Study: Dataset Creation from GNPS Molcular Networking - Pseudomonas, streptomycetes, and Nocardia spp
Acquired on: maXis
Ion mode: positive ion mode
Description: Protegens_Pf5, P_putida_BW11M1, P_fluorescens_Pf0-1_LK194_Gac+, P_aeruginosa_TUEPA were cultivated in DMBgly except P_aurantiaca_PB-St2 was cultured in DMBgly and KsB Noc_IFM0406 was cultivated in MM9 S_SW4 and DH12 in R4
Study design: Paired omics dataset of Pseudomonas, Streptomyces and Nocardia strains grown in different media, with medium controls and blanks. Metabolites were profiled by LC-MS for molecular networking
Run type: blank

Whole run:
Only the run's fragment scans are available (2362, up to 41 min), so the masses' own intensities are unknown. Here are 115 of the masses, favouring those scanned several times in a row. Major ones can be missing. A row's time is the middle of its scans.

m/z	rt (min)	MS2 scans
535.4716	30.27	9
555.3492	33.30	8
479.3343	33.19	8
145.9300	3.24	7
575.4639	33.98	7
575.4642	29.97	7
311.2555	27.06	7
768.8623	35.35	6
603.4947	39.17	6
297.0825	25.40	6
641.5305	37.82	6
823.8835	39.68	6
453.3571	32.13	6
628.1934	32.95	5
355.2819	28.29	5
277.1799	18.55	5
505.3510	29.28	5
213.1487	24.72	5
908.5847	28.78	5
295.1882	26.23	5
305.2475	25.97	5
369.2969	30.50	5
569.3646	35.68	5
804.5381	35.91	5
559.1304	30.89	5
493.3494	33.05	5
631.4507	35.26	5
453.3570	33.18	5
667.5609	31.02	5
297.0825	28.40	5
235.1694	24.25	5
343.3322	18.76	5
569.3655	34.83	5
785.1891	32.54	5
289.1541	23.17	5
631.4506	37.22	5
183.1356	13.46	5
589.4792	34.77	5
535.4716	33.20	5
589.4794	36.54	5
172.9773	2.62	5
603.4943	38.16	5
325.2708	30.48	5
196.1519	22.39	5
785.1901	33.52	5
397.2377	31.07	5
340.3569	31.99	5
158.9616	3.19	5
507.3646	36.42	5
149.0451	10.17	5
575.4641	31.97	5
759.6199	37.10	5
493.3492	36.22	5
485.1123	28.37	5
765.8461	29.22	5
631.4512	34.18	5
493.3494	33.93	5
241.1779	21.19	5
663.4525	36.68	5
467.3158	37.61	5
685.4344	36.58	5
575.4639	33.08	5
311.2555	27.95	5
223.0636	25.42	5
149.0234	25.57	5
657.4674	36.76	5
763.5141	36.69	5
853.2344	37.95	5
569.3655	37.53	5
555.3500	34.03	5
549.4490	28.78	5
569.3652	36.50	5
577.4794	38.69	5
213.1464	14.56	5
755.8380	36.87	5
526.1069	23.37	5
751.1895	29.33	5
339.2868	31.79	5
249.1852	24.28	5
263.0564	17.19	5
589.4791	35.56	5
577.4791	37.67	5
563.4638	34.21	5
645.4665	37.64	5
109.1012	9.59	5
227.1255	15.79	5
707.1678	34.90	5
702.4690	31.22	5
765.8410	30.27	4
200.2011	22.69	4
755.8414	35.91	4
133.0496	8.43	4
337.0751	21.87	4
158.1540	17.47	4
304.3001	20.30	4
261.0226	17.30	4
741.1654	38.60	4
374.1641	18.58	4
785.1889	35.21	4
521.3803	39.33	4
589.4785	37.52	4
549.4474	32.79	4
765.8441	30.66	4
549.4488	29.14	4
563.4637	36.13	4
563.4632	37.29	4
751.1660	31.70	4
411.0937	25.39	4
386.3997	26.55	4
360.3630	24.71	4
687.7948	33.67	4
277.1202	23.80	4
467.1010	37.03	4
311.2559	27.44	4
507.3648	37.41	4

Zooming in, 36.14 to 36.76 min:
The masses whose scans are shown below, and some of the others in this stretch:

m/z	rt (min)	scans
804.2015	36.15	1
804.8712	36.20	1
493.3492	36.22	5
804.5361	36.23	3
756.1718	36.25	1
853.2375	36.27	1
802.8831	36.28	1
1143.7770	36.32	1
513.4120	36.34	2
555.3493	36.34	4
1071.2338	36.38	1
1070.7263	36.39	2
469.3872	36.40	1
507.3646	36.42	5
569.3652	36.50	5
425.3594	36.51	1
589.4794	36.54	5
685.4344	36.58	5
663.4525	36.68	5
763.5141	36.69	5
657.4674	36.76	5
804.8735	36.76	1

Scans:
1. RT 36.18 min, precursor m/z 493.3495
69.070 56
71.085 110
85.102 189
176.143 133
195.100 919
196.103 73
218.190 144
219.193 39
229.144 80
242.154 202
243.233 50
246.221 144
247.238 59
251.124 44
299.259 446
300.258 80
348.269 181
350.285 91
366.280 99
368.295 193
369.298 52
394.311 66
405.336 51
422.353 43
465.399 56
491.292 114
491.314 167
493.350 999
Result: Best ion formula, uncertain: C27H50NaO6+.
Fragment ions:
- 69.070: C5H9+
- 71.085: C5H11+
- 85.102: C6H13+
- 243.233: C15H31O2+
- 251.124: C12H20NaO4+
- 299.259: C18H35O3+ (C9H15NaO3 lost)
- 493.350: C27H50NaO6+ precursor

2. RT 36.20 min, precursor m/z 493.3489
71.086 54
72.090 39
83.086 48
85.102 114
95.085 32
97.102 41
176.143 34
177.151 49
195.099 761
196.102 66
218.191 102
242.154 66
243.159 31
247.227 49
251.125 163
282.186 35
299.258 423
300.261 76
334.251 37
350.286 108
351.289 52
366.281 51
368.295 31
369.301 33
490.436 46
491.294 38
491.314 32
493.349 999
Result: Best ion formula, uncertain: C27H50NaO6+.
Fragment ions:
- 71.086: C5H11+
- 83.086: C6H11+
- 85.102: C6H13+
- 97.102: C7H13+
- 177.151: C9H21O3+
- 195.099: C9H16NaO3+
- 247.227: C14H31O3+
- 251.125: C12H20NaO4+
- 299.258: C18H35O3+ (C9H15NaO3 lost)
- 493.349: C27H50NaO6+ precursor

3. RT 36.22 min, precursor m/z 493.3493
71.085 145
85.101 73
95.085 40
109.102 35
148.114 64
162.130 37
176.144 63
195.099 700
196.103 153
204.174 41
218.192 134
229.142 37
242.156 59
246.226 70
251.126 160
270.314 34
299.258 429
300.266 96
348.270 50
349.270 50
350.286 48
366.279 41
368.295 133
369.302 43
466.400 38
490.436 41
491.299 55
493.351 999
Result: Best ion formula, uncertain: C27H50NaO6+.
Fragment ions:
- 71.085: C5H11+
- 85.101: C6H13+
- 95.085: C7H11+
- 109.102: C8H13+
- 195.099: C9H16NaO3+
- 299.258: C18H35O3+ (C9H15NaO3 lost)
- 493.351: C27H50NaO6+ precursor

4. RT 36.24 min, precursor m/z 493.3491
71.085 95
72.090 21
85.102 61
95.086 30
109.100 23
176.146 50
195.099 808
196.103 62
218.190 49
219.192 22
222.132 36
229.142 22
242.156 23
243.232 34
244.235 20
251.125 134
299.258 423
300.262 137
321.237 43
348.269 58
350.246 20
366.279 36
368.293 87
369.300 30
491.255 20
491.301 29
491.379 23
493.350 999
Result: Best ion formula, uncertain: C27H50NaO6+.
Fragment ions:
- 71.085: C5H11+
- 85.102: C6H13+
- 195.099: C9H16NaO3+
- 243.232: C15H31O2+
- 251.125: C12H20NaO4+
- 299.258: C18H35O3+ (C9H15NaO3 lost)
- 321.237: C18H34NaO3+ (C9H16O3 lost)
- 493.350: C27H50NaO6+ precursor

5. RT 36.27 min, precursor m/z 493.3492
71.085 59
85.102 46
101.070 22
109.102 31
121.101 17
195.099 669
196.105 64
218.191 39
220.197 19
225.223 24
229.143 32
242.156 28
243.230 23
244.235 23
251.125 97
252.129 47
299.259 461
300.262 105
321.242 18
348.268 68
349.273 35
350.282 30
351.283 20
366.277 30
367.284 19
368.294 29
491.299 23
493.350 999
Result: Best ion formula, uncertain: C27H50NaO6+.
Fragment ions:
- 71.085: C5H11+
- 85.102: C6H13+
- 109.102: C8H13+
- 195.099: C9H16NaO3+
- 299.259: C18H35O3+ (C9H15NaO3 lost)
- 493.350: C27H50NaO6+ precursor

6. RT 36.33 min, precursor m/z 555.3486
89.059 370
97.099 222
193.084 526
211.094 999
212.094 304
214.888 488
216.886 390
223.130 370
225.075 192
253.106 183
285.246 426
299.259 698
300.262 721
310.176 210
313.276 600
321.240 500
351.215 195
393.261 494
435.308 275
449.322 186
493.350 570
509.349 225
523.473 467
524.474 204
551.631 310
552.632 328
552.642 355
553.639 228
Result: Best ion formula, uncertain: C26H47N6O7+. This spectrum alone may not be enough to confirm it. Confidence 0.67.
Fragment ions:
- 97.099: C7H13+
- 300.262: C16H34N3O2+
- 310.176: C15H24N3O4+
- 313.276: C19H37O3+
- 493.350: C25H45N6O4+ (CH2O3 lost)
- 509.349: C25H45N6O5+ (CH2O2 lost)

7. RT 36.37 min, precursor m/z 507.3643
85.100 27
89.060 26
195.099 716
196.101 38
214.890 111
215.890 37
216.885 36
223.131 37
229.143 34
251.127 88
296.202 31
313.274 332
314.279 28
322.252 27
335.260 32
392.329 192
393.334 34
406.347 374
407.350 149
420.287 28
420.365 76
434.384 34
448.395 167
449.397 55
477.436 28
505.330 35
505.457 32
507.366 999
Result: Best ion formula, uncertain: C28H52NaO6+.
Fragment ions:
- 195.099: C9H16NaO3+
- 313.274: C19H37O3+ (C9H15NaO3 lost)
- 507.366: C28H52NaO6+ precursor

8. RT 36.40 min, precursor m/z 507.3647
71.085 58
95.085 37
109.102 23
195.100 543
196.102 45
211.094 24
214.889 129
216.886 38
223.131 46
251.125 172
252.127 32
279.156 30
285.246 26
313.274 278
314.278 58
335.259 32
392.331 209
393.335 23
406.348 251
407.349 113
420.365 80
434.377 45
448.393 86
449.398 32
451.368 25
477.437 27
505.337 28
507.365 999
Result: Best ion formula, uncertain: C28H52NaO6+.
Fragment ions:
- 71.085: C5H11+
- 109.102: C8H13+
- 251.125: C12H20NaO4+
- 279.156: C14H24NaO4+
- 313.274: C19H37O3+ (C9H15NaO3 lost)
- 507.365: C28H52NaO6+ precursor

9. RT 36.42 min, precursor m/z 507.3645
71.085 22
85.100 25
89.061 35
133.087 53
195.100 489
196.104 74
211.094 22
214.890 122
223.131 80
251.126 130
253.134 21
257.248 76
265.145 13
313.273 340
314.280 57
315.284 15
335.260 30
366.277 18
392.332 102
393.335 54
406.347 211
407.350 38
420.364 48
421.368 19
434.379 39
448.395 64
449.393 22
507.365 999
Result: Best ion formula, uncertain: C28H52NaO6+.
Fragment ions:
- 71.085: C5H11+
- 85.100: C6H13+
- 211.094: C9H16NaO4+
- 257.248: C16H33O2+
- 313.273: C19H37O3+ (C9H15NaO3 lost)
- 507.365: C28H52NaO6+ precursor

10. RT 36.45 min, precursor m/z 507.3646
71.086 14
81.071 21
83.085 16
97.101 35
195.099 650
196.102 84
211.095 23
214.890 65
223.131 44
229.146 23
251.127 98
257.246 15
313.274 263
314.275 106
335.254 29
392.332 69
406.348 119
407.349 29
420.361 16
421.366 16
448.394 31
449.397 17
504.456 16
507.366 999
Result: Best ion formula, uncertain: C28H52NaO6+.
Fragment ions:
- 97.101: C7H13+
- 195.099: C9H16NaO3+
- 223.131: C11H20NaO3+
- 313.274: C19H37O3+ (C9H15NaO3 lost)
- 335.254: C19H36NaO3+ (C9H16O3 lost)
- 507.366: C28H52NaO6+ precursor

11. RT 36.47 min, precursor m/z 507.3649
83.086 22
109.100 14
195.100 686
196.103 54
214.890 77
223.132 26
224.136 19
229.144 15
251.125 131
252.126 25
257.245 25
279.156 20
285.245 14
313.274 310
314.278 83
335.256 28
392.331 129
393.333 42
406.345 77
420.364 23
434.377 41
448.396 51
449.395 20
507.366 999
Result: Best ion formula, uncertain: C28H52NaO6+.
Fragment ions:
- 251.125: C12H20NaO4+
- 313.274: C19H37O3+ (C9H15NaO3 lost)
- 507.366: C28H52NaO6+ precursor

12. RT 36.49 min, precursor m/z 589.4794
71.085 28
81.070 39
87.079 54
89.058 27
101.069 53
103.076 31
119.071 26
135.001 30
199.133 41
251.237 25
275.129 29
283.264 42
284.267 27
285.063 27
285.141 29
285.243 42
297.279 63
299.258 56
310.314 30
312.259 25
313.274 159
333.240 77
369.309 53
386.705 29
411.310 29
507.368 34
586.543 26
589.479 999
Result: Best ion formula, uncertain: C35H66NaO5+.
Fragment ions:
- 71.085: C5H11+
- 81.070: C6H9+
- 87.079: C5H11O+
- 103.076: C5H11O2+
- 119.071: C5H11O3+
- 199.133: C11H19O3+
- 283.264: C18H35O2+
- 285.243: C17H33O3+
- 297.279: C19H37O2+
- 299.258: C18H35O3+
- 313.274: C19H37O3+
- 333.240: C19H34NaO3+
- 369.309: C24H42NaO+
- 589.479: C35H66NaO5+ precursor

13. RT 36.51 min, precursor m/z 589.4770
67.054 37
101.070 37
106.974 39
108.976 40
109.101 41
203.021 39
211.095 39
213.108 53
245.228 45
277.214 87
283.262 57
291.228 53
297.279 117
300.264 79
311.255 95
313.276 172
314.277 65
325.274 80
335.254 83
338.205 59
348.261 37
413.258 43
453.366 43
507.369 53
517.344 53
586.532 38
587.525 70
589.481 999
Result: Best ion formula, uncertain: C35H66NaO5+.
Fragment ions:
- 106.974: C3NaO3+
- 109.101: C8H13+
- 213.108: C9H18NaO4+
- 245.228: C18H29+
- 283.262: C18H35O2+
- 291.228: C17H32NaO2+
- 297.279: C19H37O2+
- 313.276: C19H37O3+
- 335.254: C19H36NaO3+
- 589.481: C35H66NaO5+ precursor

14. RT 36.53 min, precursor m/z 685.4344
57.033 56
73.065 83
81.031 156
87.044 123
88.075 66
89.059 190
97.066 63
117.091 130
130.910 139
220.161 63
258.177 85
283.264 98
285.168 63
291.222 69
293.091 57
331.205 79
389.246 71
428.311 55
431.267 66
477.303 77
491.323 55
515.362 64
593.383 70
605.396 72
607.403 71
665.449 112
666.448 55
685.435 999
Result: Best ion formula, uncertain: C42H63NaO4P+. Another ion of the same compound would help confirm this.

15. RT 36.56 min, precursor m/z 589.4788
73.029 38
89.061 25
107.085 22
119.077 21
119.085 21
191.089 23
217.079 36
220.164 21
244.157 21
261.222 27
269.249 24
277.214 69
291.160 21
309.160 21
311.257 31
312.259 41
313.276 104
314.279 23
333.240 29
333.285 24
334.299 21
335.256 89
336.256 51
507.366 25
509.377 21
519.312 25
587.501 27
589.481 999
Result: Best ion formula, uncertain: C35H66NaO5+.
Fragment ions:
- 73.029: C3H5O2+
- 269.249: C17H33O2+
- 313.276: C19H37O3+
- 333.240: C19H34NaO3+
- 589.481: C35H66NaO5+ precursor

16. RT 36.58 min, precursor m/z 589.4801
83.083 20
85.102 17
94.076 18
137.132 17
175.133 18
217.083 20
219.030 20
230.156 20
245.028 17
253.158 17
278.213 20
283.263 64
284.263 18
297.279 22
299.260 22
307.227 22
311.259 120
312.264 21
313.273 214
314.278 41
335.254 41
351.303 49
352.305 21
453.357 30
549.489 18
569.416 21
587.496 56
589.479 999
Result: Best ion formula, uncertain: C35H66NaO5+.
Fragment ions:
- 85.102: C6H13+
- 175.133: C9H19O3+
- 283.263: C18H35O2+
- 297.279: C19H37O2+
- 299.260: C18H35O3+
- 313.273: C19H37O3+
- 335.254: C19H36NaO3+
- 589.479: C35H66NaO5+ precursor

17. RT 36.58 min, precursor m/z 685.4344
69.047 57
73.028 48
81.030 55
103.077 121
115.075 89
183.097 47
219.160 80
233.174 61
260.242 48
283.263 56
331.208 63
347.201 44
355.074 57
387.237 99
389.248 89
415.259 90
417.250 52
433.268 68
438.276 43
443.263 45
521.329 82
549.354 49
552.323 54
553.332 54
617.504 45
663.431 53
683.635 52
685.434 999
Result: Best ion formula, uncertain: C42H63NaO4P+. Another ion of the same compound would help confirm this.

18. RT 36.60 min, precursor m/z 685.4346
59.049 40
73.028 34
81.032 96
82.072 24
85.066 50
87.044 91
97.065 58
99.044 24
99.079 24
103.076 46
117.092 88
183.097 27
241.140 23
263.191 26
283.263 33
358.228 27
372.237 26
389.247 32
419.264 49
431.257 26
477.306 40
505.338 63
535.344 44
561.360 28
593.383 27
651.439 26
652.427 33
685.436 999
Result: Best ion formula, uncertain: C42H63NaO4P+. Another ion of the same compound would help confirm this.

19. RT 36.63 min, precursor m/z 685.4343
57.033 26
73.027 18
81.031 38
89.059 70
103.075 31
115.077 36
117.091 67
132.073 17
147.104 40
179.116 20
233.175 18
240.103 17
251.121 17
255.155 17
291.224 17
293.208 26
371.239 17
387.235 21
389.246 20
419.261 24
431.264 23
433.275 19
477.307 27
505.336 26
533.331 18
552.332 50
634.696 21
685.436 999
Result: Best ion formula, uncertain: C42H63NaO4P+. Another ion of the same compound would help confirm this.

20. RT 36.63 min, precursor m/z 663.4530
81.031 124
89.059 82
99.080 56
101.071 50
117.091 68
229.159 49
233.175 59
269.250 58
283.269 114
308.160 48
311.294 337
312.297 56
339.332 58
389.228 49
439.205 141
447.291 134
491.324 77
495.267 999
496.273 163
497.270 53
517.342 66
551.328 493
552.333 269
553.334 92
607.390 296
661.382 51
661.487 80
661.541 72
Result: Tentatively Tris(2,4-di-tert-butylphenyl)phosphate, CC(C)(C)c1ccc(OP(=O)(Oc2ccc(C(C)(C)C)cc2C(C)(C)C)Oc2ccc(C(C)(C)C)cc2C(C)(C)C)c(C(C)(C)C)c1 (C42H63O4P, [M+H]+). Confidence 0.50.
Chance of each structure for C42H63O4P [M+H]+:
- Tris(2,4-di-tert-butylphenyl)phosphate, CC(C)(C)c1ccc(OP(=O)(Oc2ccc(C(C)(C)C)cc2C(C)(C)C)Oc2ccc(C(C)(C)C)cc2C(C)(C)C)c(C(C)(C)C)c1 50%
- tris(2,6-ditert-butylphenyl) phosphate, CC(C)(C)c1cccc(C(C)(C)C)c1OP(=O)(Oc1c(C(C)(C)C)cccc1C(C)(C)C)Oc1c(C(C)(C)C)cccc1C(C)(C)C 4%
- tris(3,5-ditert-butylphenyl) phosphate, CC(C)(C)c1cc(OP(=O)(Oc2cc(C(C)(C)C)cc(C(C)(C)C)c2)Oc2cc(C(C)(C)C)cc(C(C)(C)C)c2)cc(C(C)(C)C)c1 4%
- something else 42%
Fragment ions:
- 99.080: C6H11O+
- 229.159: C16H21O+
- 389.228: C23H34O3P+
- 439.205: C26H32O4P+
- 491.324: C29H48O4P+ (C13H16 lost)
- 495.267: C30H40O4P+ (C12H24 lost)
- 517.342: C31H50O4P+ (C11H14 lost)
- 551.328: C34H48O4P+ (C8H16 lost)
- 607.390: C38H56O4P+ (C4H8 lost)

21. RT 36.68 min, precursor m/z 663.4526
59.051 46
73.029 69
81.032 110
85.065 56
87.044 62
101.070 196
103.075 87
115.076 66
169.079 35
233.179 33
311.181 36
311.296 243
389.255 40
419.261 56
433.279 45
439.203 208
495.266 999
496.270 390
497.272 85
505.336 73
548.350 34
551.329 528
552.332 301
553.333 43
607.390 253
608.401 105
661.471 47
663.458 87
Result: Likely Tris(2,4-di-tert-butylphenyl)phosphate, CC(C)(C)c1ccc(OP(=O)(Oc2ccc(C(C)(C)C)cc2C(C)(C)C)Oc2ccc(C(C)(C)C)cc2C(C)(C)C)c(C(C)(C)C)c1 (C42H63O4P, [M+H]+). Confidence 0.79.
Chance of each structure for C42H63O4P [M+H]+:
- Tris(2,4-di-tert-butylphenyl)phosphate, CC(C)(C)c1ccc(OP(=O)(Oc2ccc(C(C)(C)C)cc2C(C)(C)C)Oc2ccc(C(C)(C)C)cc2C(C)(C)C)c(C(C)(C)C)c1 79%
- something else 21%
Fragment ions:
- 81.032: C5H5O+
- 85.065: C5H9O+
- 439.203: C26H32O4P+
- 495.266: C30H40O4P+ (C12H24 lost)
- 551.329: C34H48O4P+ (C8H16 lost)
- 607.390: C38H56O4P+ (C4H8 lost)
- 663.458: C42H64O4P+ precursor

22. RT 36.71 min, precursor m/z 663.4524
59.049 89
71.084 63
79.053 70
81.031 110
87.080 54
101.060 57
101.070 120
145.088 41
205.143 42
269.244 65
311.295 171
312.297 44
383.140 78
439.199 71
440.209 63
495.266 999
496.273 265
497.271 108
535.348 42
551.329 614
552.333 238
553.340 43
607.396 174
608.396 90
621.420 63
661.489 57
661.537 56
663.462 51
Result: Likely Tris(2,4-di-tert-butylphenyl)phosphate, CC(C)(C)c1ccc(OP(=O)(Oc2ccc(C(C)(C)C)cc2C(C)(C)C)Oc2ccc(C(C)(C)C)cc2C(C)(C)C)c(C(C)(C)C)c1 (C42H63O4P, [M+H]+). Confidence 0.79.
Chance of each structure for C42H63O4P [M+H]+:
- Tris(2,4-di-tert-butylphenyl)phosphate, CC(C)(C)c1ccc(OP(=O)(Oc2ccc(C(C)(C)C)cc2C(C)(C)C)Oc2ccc(C(C)(C)C)cc2C(C)(C)C)c(C(C)(C)C)c1 79%
- something else 21%
Fragment ions:
- 59.049: C3H7O+
- 71.084: C5H11+
- 79.053: C6H7+
- 87.080: C5H11O+
- 383.140: C22H24O4P+
- 495.266: C30H40O4P+ (C12H24 lost)
- 551.329: C34H48O4P+ (C8H16 lost)
- 553.340: C34H50O4P+ (C8H14 lost)
- 607.396: C38H56O4P+ (C4H8 lost)
- 663.462: C42H64O4P+ precursor

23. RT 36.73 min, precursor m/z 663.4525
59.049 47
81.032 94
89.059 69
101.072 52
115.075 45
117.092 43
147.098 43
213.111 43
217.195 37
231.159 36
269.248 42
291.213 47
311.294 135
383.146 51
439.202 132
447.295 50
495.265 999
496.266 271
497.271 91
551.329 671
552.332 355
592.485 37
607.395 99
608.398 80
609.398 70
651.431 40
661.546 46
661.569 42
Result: Likely Tris(2,4-di-tert-butylphenyl)phosphate, CC(C)(C)c1ccc(OP(=O)(Oc2ccc(C(C)(C)C)cc2C(C)(C)C)Oc2ccc(C(C)(C)C)cc2C(C)(C)C)c(C(C)(C)C)c1 (C42H63O4P, [M+H]+). Confidence 0.79.
Chance of each structure for C42H63O4P [M+H]+:
- Tris(2,4-di-tert-butylphenyl)phosphate, CC(C)(C)c1ccc(OP(=O)(Oc2ccc(C(C)(C)C)cc2C(C)(C)C)Oc2ccc(C(C)(C)C)cc2C(C)(C)C)c(C(C)(C)C)c1 79%
- something else 21%
Fragment ions:
- 59.049: C3H7O+
- 81.032: C5H5O+
- 291.213: C22H27+
- 439.202: C26H32O4P+
- 495.265: C30H40O4P+ (C12H24 lost)
- 551.329: C34H48O4P+ (C8H16 lost)
- 607.395: C38H56O4P+ (C4H8 lost)

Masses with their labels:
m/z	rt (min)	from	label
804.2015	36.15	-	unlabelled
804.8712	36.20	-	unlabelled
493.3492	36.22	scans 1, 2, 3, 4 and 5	tentatively C27H50NaO6+
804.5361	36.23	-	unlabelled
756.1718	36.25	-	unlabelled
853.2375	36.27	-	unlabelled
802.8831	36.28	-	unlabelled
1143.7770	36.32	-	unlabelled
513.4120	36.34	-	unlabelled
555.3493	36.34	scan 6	tentatively C26H47N6O7+
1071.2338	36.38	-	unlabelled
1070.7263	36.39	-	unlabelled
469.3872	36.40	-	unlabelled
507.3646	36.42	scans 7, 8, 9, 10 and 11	tentatively C28H52NaO6+
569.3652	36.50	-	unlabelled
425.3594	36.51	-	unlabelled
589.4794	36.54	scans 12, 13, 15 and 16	tentatively C35H66NaO5+
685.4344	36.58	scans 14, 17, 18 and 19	tentatively C42H63NaO4P+
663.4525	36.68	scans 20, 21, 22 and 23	likely Tris(2,4-di-tert-butylphenyl)phosphate, C42H63O4P [M+H]+, usually a lab contaminant
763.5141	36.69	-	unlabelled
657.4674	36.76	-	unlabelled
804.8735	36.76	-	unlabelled